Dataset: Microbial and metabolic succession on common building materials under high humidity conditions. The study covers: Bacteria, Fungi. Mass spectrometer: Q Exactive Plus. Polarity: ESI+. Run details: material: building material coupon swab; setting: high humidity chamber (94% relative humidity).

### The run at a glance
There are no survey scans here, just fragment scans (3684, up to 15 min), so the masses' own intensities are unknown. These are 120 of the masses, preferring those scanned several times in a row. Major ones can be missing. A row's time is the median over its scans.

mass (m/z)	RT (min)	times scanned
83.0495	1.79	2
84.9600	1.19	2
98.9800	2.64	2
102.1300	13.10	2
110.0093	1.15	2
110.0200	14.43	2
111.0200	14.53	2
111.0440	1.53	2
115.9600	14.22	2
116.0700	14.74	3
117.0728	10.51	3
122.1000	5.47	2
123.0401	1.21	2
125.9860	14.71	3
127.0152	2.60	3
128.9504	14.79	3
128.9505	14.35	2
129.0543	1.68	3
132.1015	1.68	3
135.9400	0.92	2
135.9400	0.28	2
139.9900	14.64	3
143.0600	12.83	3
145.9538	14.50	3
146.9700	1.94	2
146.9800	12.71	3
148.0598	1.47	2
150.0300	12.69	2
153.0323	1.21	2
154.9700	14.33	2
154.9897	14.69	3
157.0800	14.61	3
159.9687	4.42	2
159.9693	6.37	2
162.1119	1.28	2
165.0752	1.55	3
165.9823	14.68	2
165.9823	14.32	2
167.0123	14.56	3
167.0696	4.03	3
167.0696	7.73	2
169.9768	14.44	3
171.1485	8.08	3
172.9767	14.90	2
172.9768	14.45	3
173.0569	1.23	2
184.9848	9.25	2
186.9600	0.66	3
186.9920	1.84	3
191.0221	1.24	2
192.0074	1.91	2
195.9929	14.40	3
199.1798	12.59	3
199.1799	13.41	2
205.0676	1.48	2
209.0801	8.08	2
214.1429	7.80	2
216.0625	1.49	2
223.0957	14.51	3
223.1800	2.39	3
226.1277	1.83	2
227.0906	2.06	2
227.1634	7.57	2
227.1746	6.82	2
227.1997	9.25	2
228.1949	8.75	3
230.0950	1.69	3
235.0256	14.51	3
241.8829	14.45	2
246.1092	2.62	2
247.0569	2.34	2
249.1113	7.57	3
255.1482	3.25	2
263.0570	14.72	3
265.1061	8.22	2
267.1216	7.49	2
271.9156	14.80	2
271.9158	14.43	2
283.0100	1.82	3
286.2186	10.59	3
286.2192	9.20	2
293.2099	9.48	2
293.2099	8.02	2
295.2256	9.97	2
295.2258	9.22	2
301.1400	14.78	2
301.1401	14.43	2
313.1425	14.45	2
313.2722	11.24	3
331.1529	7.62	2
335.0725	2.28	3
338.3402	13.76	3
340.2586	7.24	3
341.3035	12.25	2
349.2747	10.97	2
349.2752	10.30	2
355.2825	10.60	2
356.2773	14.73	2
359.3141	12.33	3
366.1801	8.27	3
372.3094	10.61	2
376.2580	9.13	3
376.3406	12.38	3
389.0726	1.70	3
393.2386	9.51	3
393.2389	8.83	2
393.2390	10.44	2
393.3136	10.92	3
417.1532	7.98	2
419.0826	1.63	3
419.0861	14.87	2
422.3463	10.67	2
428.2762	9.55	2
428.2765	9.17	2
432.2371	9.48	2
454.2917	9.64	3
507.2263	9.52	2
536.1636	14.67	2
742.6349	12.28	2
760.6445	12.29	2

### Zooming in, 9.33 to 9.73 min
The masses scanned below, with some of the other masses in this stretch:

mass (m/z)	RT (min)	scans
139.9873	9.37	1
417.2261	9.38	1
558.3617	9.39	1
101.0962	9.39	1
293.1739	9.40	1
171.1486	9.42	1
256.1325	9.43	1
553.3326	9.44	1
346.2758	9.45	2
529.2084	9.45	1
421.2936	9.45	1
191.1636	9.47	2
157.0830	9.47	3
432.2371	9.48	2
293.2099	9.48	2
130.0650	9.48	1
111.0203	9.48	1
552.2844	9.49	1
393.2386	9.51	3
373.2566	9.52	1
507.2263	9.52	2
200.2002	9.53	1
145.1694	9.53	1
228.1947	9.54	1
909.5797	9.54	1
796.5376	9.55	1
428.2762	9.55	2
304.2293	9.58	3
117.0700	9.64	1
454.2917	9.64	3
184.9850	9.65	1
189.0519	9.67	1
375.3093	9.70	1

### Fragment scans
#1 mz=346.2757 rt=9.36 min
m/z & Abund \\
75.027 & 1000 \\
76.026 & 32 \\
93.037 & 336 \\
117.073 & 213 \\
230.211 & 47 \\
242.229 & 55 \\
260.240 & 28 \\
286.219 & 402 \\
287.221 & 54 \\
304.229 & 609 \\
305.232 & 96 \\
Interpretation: Neutral losses: C3H6 to 304.229. Tentative formulas, best first: C19H40NO2S+, score 0.82. Top candidate: [M+H]+ of C19H39NO2S. If C19H40NO2S+: fragment formulas: 304.229 C16H34NO2S+, 286.219 C16H32NOS+, 230.211 C13H28NO2+, 117.073 C6H13S+, 93.037 C3H9OS+, 75.027 C3H7S+. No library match.

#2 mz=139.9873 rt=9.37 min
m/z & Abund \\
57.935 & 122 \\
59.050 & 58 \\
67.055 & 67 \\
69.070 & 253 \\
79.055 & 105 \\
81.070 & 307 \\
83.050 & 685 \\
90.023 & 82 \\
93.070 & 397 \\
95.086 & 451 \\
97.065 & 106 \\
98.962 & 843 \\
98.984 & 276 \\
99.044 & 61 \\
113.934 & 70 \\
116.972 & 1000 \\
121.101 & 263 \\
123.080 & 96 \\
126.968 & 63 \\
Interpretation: Formula: undetermined. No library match.

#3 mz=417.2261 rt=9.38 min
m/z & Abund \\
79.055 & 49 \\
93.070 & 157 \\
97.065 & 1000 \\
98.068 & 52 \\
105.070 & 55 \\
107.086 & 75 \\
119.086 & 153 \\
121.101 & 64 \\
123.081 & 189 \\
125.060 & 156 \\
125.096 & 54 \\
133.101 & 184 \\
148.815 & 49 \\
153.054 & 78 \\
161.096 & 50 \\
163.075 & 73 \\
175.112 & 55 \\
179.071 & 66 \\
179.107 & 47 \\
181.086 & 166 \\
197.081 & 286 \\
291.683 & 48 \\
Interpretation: Ion C24H33O6+, likely [M+H]+ of C24H32O6; structure open. Estimated probability 0.74.
Peak formulas, by exact mass:
79.055 = C6H7+
93.070 = C7H9+
97.065 = C6H9O+
105.070 = C8H9+
107.086 = C8H11+
119.086 = C9H11+
121.101 = C9H13+
123.081 = C8H11O+
125.060 = C7H9O2+
125.096 = C8H13O+
133.101 = C10H13+
153.054 = C8H9O3+
161.096 = C11H13O+
163.075 = C10H11O2+
175.112 = C12H15O+
179.071 = C10H11O3+
179.107 = C11H15O2+
181.086 = C10H13O3+
197.081 = C10H13O4+
Chance of each structure:
14% Verrucosidin, COc1c(C)c(C2(C)OC2C(C)=CC(C)=CC2(C)OC(C)C3(C)OC23)oc(=O)c1C as [M+H]+
12% Penicyrone B, COc1c(C)c(C(C)(O)C=C(C)C(O)C(C)=CC2(C)OC(C)C3(C)OC23)oc(=O)c1C as [M+H-H2O]+
4% COc1c(C)c(C(C)=CC2(C)OC2C(C)=CC2(C)OC(C)C3(C)OC23)oc(=O)c1C as [M+H]+ (in silico)
3% Verrucosidinol, COc1c(C)c(C(C)(O)C(O)C(C)=CC(C)=CC2(C)OC(C)C3(C)OC23)oc(=O)c1C as [M+H-H2O]+
67% not listed

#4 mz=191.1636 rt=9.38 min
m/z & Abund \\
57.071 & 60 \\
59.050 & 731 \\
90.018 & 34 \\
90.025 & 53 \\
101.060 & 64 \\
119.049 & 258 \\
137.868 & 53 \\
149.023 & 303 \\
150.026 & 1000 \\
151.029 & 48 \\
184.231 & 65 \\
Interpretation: Ion formula probably C10H23O3+. Some main peaks are unassigned, so the spectrum may be mixed.

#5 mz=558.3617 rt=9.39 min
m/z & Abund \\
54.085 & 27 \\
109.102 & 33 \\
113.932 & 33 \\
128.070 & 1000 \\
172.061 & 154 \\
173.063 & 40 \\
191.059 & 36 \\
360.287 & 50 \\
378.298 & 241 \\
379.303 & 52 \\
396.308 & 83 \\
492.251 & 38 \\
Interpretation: Ion C29H52NO9+, likely [M+H]+ of C29H51NO9; structure open. Estimated probability 0.98. Class: Fatty Acyls.
Peak formulas, by exact mass:
128.070 = C6H10NO2+
172.061 = C7H10NO4+
360.287 = C23H38NO2+
378.298 = C23H40NO3+

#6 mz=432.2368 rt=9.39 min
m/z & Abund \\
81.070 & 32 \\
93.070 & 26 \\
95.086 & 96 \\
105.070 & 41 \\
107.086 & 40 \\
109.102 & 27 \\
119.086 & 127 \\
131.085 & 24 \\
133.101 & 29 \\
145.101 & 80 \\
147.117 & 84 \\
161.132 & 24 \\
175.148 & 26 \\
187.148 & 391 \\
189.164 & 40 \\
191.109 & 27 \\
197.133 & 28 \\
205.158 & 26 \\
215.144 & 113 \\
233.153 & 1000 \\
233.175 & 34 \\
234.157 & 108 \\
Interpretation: Ion C24H34NO6+, likely [M+NH4]+ of C24H30O6; structure open. Estimated probability 0.99.
Peak formulas, by exact mass:
95.086 = C7H11+
105.070 = C8H9+
107.086 = C8H11+
119.086 = C9H11+
145.101 = C11H13+
147.117 = C11H15+
187.148 = C14H19+
189.164 = C14H21+
215.144 = C15H19O+
233.153 = C15H21O2+

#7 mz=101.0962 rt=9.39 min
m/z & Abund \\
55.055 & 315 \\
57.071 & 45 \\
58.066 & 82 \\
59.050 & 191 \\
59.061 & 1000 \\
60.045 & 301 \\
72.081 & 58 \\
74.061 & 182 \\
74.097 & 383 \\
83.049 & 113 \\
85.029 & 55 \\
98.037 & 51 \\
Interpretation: Ion C6H13O+, likely [M+H]+ of C6H12O; structure open. Some main peaks are unassigned, so the spectrum may be mixed.

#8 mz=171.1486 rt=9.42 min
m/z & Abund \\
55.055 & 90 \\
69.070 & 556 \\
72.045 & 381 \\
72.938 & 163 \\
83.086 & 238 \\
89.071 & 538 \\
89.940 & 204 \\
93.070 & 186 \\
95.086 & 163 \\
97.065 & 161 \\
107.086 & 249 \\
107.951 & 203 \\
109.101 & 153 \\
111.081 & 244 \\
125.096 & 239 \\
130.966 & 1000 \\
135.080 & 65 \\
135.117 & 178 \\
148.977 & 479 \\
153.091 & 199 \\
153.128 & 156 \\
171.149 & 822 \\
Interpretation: Composition C9H19N2O+; not identified further. Estimated probability 0.96.
Peak formulas, by exact mass:
55.055 = C4H7+
69.070 = C5H9+
72.045 = C3H6NO+ (C6H13N lost)
83.086 = C6H11+ (C3H8N2O lost)
89.071 = C3H9N2O+ (C6H10 lost)
93.070 = C7H9+
95.086 = C7H11+ (C2H8N2O lost)
97.065 = C6H9O+ (C3H10N2 lost)
107.086 = C8H11+
109.101 = C8H13+ (CH6N2O lost)
111.081 = C7H11O+ (C2H8N2 lost)
125.096 = C8H13O+ (CH6N2 lost)
171.149 = C9H19N2O+ (precursor)

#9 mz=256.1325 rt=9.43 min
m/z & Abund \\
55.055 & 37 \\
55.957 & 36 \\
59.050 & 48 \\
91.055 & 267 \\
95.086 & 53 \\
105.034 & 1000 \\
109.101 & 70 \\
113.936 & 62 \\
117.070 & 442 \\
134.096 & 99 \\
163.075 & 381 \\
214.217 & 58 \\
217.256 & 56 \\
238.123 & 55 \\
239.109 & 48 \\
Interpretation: Composition C16H18NO2+; not identified further. Estimated probability 1.00. Class: Benzene and substituted derivatives.
Peak formulas, by exact mass:
59.050 = C3H7O+
91.055 = C7H7+
95.086 = C7H11+
105.034 = C7H5O+
109.101 = C8H13+
117.070 = C9H9+
134.096 = C9H12N+
163.075 = C10H11O2+ (C6H7N lost)
238.123 = C16H16NO+ (H2O lost)

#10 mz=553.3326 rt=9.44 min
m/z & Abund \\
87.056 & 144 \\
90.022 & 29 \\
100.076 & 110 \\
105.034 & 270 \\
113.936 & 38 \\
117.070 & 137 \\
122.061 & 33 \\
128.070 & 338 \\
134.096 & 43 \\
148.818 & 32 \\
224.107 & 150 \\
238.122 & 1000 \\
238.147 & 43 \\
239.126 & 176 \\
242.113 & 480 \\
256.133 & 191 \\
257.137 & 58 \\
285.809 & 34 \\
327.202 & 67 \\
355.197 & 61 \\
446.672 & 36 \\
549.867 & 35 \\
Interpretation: Low-mass fragments fit 117.070 C9H9+, 100.076 C5H10NO+, 87.056 C3H7N2O+. Formula: undetermined. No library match.

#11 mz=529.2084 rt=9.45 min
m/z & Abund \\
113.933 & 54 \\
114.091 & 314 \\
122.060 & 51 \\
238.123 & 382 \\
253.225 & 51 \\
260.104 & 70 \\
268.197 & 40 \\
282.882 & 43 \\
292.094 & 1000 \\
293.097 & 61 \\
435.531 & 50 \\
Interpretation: Tentatively Asperphenamate, O=C(NC(COC(=O)C(Cc1ccccc1)NC(=O)c1ccccc1)Cc1ccccc1)c1ccccc1 (C32H30N2O4, [M+Na]+). Estimated probability 0.60. Class: Carboxylic acids and derivatives.
Peak formulas, by exact mass:
114.091 = C6H12NO+
122.060 = C7H8NO+
238.123 = C16H16NO+
260.104 = C16H15NNaO+
292.094 = C16H15NNaO3+
Chance of each structure for C32H30N2O4 [M+Na]+:
60% Asperphenamate, O=C(NC(COC(=O)C(Cc1ccccc1)NC(=O)c1ccccc1)Cc1ccccc1)c1ccccc1
40% not listed

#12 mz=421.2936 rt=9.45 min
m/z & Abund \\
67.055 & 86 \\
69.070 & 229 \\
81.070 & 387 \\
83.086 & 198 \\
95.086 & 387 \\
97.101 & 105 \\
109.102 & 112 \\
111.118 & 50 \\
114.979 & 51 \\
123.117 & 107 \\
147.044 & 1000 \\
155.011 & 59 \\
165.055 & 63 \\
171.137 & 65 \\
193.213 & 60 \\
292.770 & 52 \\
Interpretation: Tentatively O=C(C=Cc1ccc(O)cc1)OC(CCCCCCO)CCCCCCCCCO or a related isomer (C25H40O5, [M+H]+). Estimated probability 0.51.
Peak formulas, by exact mass:
67.055 = C5H7+
69.070 = C5H9+
81.070 = C6H9+
83.086 = C6H11+
95.086 = C7H11+
97.101 = C7H13+
109.102 = C8H13+
123.117 = C9H15+
147.044 = C9H7O2+
165.055 = C9H9O3+
171.137 = C10H19O2+
Chance of each structure for C25H40O5 [M+H]+:
32% O=C(C=Cc1ccc(O)cc1)OC(CCCCCCO)CCCCCCCCCO
68% not listed

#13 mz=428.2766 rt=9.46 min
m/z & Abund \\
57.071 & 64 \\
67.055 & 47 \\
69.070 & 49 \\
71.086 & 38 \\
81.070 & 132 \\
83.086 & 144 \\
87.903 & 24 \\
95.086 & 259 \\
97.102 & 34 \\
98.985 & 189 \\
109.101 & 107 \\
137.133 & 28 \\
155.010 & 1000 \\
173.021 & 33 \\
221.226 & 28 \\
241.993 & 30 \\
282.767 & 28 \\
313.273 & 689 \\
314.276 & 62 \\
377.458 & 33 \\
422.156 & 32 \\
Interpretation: A weak lead: LPA 16:0, C19H39O7P, [M+NH4]+. Estimated probability 0.52.
Peak formulas, by exact mass:
57.071 = C4H9+
67.055 = C5H7+
69.070 = C5H9+
81.070 = C6H9+
83.086 = C6H11+
95.086 = C7H11+
98.985 = H4O4P+
109.101 = C8H13+
155.010 = C3H8O5P+

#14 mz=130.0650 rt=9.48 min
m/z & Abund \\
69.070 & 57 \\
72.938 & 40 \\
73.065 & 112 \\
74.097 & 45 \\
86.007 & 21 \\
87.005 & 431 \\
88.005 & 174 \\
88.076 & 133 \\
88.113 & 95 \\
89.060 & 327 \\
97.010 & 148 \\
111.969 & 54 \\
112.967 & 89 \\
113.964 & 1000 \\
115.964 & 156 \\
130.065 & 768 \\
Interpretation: Ion formula probably C9H8N+. The call may need more than this one scan. Some main peaks are unassigned, so the spectrum may be mixed.

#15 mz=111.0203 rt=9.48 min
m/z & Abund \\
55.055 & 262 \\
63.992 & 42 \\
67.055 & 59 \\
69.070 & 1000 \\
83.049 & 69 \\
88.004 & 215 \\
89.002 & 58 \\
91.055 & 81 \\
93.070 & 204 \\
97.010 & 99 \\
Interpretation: Ion formula probably C4H8KO+. This ion alone may not settle the call.

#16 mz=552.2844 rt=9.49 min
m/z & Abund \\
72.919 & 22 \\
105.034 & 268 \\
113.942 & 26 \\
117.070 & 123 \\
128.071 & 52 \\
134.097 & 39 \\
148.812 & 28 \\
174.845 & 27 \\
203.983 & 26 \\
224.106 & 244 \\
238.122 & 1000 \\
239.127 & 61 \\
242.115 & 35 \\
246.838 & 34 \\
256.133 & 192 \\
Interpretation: Ion C34H38N3O4+, likely [M+NH4]+ of C34H34N2O4; structure open. Estimated probability 0.84.
Peak formulas, by exact mass:
105.034 = C7H5O+
117.070 = C9H9+
128.071 = C6H10NO2+
224.106 = C15H14NO+
238.122 = C16H16NO+
256.133 = C16H18NO2+
Chance of each structure for C34H34N2O4 [M+NH4]+:
14% O=C(NC(COC(=O)C(CCCc1ccccc1)NC(=O)c1ccccc1)Cc1ccccc1)c1ccccc1 (in silico)
86% not listed

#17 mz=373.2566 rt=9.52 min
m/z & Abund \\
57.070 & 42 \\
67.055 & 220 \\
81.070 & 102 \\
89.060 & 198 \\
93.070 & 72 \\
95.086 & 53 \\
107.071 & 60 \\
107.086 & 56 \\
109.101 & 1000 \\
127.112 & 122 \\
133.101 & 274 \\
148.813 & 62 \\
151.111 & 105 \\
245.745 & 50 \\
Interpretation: Composition C20H37O6+; not identified further. Estimated probability 1.00.
Peak formulas, by exact mass:
57.070 = C4H9+
67.055 = C5H7+
81.070 = C6H9+
89.060 = C4H9O2+
93.070 = C7H9+
95.086 = C7H11+
107.071 = C4H11O3+
107.086 = C8H11+
109.101 = C8H13+
127.112 = C8H15O+
133.101 = C10H13+
151.111 = C10H15O+
Chance of each structure:
9% verbalactone, CCCCCC1CC(O)CC(=O)OC(CCCCC)CC(O)CC(=O)O1 as [M+H]+
4% 4-Hydroxy-10-methyl-2-oxecanone, CC1CCCCCC(O)CC(=O)O1 as [2M+H]+
4% 4-hydroxy-6-(3-methylbutyl)oxan-2-one, CC(C)CCC1CC(O)CC(=O)O1 as [2M+H]+
3% 4-hydroxy-6-pentyloxan-2-one, CCCCCC1CC(O)CC(=O)O1 as [2M+H]+
80% not listed

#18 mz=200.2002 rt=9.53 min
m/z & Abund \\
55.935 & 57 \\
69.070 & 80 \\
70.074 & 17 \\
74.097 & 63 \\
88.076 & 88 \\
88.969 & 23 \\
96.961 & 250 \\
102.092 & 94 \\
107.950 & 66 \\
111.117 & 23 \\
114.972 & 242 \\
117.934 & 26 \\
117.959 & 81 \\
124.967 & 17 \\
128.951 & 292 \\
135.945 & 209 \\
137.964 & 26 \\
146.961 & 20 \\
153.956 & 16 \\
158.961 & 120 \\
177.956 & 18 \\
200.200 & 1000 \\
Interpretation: Ion C12H26NO+, likely [M+H]+ of C12H25NO; structure open. Some main peaks are unassigned, so the spectrum may be mixed.

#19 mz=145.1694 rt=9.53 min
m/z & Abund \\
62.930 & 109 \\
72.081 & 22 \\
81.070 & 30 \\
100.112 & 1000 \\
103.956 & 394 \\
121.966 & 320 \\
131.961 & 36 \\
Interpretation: Ion C8H21N2+, likely [M+H]+ of C8H20N2; structure open. Estimated probability 0.95. Class: Organonitrogen compounds.
Peak formulas, by exact mass:
100.112 = C6H14N+ (C2H7N lost)
Chance of each structure for C8H20N2 [M+H]+:
19% N,N'-diethylbutane-1,4-diamine, CCNCCCCNCC
81% not listed

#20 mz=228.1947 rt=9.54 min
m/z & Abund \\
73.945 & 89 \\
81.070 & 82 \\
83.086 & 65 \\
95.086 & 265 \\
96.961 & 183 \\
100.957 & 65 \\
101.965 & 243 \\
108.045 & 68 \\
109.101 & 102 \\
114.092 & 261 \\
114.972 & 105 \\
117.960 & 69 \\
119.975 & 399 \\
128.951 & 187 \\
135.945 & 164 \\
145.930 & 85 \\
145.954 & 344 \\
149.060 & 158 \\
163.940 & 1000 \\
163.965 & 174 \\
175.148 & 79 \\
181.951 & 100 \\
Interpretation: Composition C13H26NO2+; not identified further. Some main peaks are unassigned, so the spectrum may be mixed.

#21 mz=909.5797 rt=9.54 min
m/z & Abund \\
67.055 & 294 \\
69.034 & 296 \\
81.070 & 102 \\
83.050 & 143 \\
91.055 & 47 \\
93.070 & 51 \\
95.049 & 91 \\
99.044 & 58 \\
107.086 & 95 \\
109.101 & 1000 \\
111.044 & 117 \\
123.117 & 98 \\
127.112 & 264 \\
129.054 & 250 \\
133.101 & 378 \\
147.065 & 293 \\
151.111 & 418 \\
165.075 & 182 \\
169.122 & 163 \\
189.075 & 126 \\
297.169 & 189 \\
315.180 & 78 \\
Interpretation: Low-mass fragments fit 133.101 C10H13+, 127.112 C8H15O+, 123.117 C9H15+, 111.044 C6H7O2+, 109.101 C8H13+, 107.086 C8H11+, 99.044 C5H7O2+, 95.049 C6H7O+, 93.070 C7H9+, 83.050 C5H7O+, 81.070 C6H9+, 69.034 C4H5O+, 67.055 C5H7+. Formula: undetermined. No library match.

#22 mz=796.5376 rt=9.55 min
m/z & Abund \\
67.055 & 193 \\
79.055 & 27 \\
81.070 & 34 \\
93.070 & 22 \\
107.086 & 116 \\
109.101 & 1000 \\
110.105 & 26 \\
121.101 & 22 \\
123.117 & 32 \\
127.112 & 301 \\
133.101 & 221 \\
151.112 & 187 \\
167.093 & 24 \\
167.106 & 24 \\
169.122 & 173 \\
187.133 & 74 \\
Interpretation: Low-mass fragments fit 151.112 C10H15O+, 133.101 C10H13+, 127.112 C8H15O+, 109.101 C8H13+, 107.086 C8H11+, 67.055 C5H7+. Formula: undetermined. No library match.

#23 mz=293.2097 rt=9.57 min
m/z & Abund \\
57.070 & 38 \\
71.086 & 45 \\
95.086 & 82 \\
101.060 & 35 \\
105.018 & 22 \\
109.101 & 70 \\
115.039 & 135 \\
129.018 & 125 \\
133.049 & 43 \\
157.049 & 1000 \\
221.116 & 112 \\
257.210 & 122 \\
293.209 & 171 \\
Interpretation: Ion formula probably C18H29O3+. A better scan would help confirm this. Some main peaks are unassigned, so the spectrum may be mixed.

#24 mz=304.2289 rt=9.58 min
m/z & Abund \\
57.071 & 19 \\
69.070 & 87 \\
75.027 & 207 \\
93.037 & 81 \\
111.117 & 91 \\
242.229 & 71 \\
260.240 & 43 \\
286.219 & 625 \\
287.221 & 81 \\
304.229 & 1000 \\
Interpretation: Neutral losses: H2O to 286.219. Tentative formulas, best first: C16H34NO2S+, score 0.87. Top candidate: [M+H]+ of C16H33NO2S. If C16H34NO2S+: peaks explained: 286.219 C16H32NOS+, 260.240 C15H34NS+, 111.117 C8H15+, 93.037 C3H9OS+, 75.027 C3H7S+, 69.070 C5H9+. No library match.

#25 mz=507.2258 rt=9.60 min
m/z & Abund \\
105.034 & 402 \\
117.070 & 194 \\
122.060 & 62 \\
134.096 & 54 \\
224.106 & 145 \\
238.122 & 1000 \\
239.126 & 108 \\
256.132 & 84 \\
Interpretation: Appears at about the same time as scan 11, and together they fit one molecule, C32H30N2O4, as [M+Na]+ there and [M+H]+ here. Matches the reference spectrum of Asperphenamate. Formula C32H30N2O4, ion [M+H]+, structure O=C(NC(COC(=O)C(Cc1ccccc1)NC(=O)c1ccccc1)Cc1ccccc1)c1ccccc1. Belongs to Carboxylic acids and derivatives.
Peak formulas, by exact mass:
105.034 = C7H5O+ benzoyl
117.070 = C9H9+
122.060 = C7H8NO+ from *NC(=O)c1ccccc1
134.096 = C9H12N+
224.106 = C15H14NO+ from *C(Cc1ccccc1)NC(=O)c1ccccc1
238.122 = C16H16NO+ from *CC(Cc1ccccc1)NC(=O)c1ccccc1
256.132 = C16H18NO2+

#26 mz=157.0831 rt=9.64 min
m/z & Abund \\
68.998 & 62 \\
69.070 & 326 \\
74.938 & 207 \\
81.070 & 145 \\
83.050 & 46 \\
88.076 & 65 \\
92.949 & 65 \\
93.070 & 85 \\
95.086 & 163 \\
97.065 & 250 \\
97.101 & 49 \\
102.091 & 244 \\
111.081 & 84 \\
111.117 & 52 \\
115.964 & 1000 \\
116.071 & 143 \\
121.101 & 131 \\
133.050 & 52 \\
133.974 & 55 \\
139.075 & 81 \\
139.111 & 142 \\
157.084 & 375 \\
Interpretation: Composition C6H14NaO3+; not identified further. This ion alone may not settle the call. Some main peaks are unassigned, so the spectrum may be mixed.

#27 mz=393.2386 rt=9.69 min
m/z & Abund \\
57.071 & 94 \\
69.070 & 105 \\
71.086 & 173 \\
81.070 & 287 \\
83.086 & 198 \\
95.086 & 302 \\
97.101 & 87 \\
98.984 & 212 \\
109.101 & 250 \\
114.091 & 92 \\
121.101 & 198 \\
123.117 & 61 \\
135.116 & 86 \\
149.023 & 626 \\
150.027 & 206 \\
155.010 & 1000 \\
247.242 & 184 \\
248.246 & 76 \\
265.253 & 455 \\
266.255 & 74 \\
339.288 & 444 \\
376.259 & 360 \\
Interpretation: Composition C19H38O6P+; not identified further. Estimated probability 0.92.
Peak formulas, by exact mass:
57.071 = C4H9+
69.070 = C5H9+
71.086 = C5H11+
81.070 = C6H9+
83.086 = C6H11+
95.086 = C7H11+
97.101 = C7H13+
98.984 = H4O4P+
109.101 = C8H13+
121.101 = C9H13+
123.117 = C9H15+
135.116 = C10H15+
149.023 = C8H5O3+
155.010 = C3H8O5P+
247.242 = C18H31+
265.253 = C18H33O+

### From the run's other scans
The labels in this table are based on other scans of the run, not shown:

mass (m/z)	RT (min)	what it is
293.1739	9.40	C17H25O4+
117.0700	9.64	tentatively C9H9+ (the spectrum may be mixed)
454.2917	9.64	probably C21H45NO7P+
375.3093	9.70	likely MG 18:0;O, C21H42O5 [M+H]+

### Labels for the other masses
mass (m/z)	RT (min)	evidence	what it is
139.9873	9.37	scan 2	no label
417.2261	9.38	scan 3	probably C24H32O6 [M+H]+
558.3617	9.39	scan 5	probably C29H51NO9 [M+H]+
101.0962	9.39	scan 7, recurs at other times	probably C6H12O [M+H]+ (the spectrum may be mixed) (perhaps background, or a peak's tail)
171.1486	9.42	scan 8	C9H19N2O+
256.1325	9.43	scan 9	C16H18NO2+
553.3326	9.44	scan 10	no label
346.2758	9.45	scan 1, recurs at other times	no label (perhaps background, or a peak's tail)
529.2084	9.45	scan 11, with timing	probably [M+Na]+ of the molecule that gives 507.2263 (putatively Asperphenamate)
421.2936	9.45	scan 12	tentatively O=C(C=Cc1ccc(O)cc1)OC(CCCCCCO)CCCCCCCCCO or an isomer, C25H40O5 [M+H]+
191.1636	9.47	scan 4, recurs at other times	tentatively C10H23O3+ (the spectrum may be mixed) (perhaps background, or a peak's tail)
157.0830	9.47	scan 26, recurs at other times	probably C6H14NaO3+ (the spectrum may be mixed) (perhaps background, or a peak's tail)
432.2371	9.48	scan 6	probably C24H30O6 [M+NH4]+
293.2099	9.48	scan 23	tentatively C18H29O3+ (the spectrum may be mixed)
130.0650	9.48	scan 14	tentatively C9H8N+ (the spectrum may be mixed)
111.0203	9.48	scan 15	tentatively C4H8KO+
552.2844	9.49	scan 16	probably C34H34N2O4 [M+NH4]+
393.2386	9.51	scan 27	C19H38O6P+
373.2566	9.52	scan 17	C20H37O6+
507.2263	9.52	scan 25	putatively Asperphenamate, C32H30N2O4 [M+H]+
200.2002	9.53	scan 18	probably C12H25NO [M+H]+ (the spectrum may be mixed)
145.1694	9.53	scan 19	probably C8H20N2 [M+H]+
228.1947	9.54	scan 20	probably C13H26NO2+ (the spectrum may be mixed)
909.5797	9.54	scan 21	no label
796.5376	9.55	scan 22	no label
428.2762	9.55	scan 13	tentatively LPA 16:0, C19H39O7P [M+NH4]+
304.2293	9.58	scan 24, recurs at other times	no label (perhaps background, or a peak's tail)
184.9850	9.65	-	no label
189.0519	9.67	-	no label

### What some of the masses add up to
- At 9.52 min, 2 masses probably come from one molecule, putatively Asperphenamate (C32H30N2O4): 507.2263 [M+H]+ and 529.2084 [M+Na]+.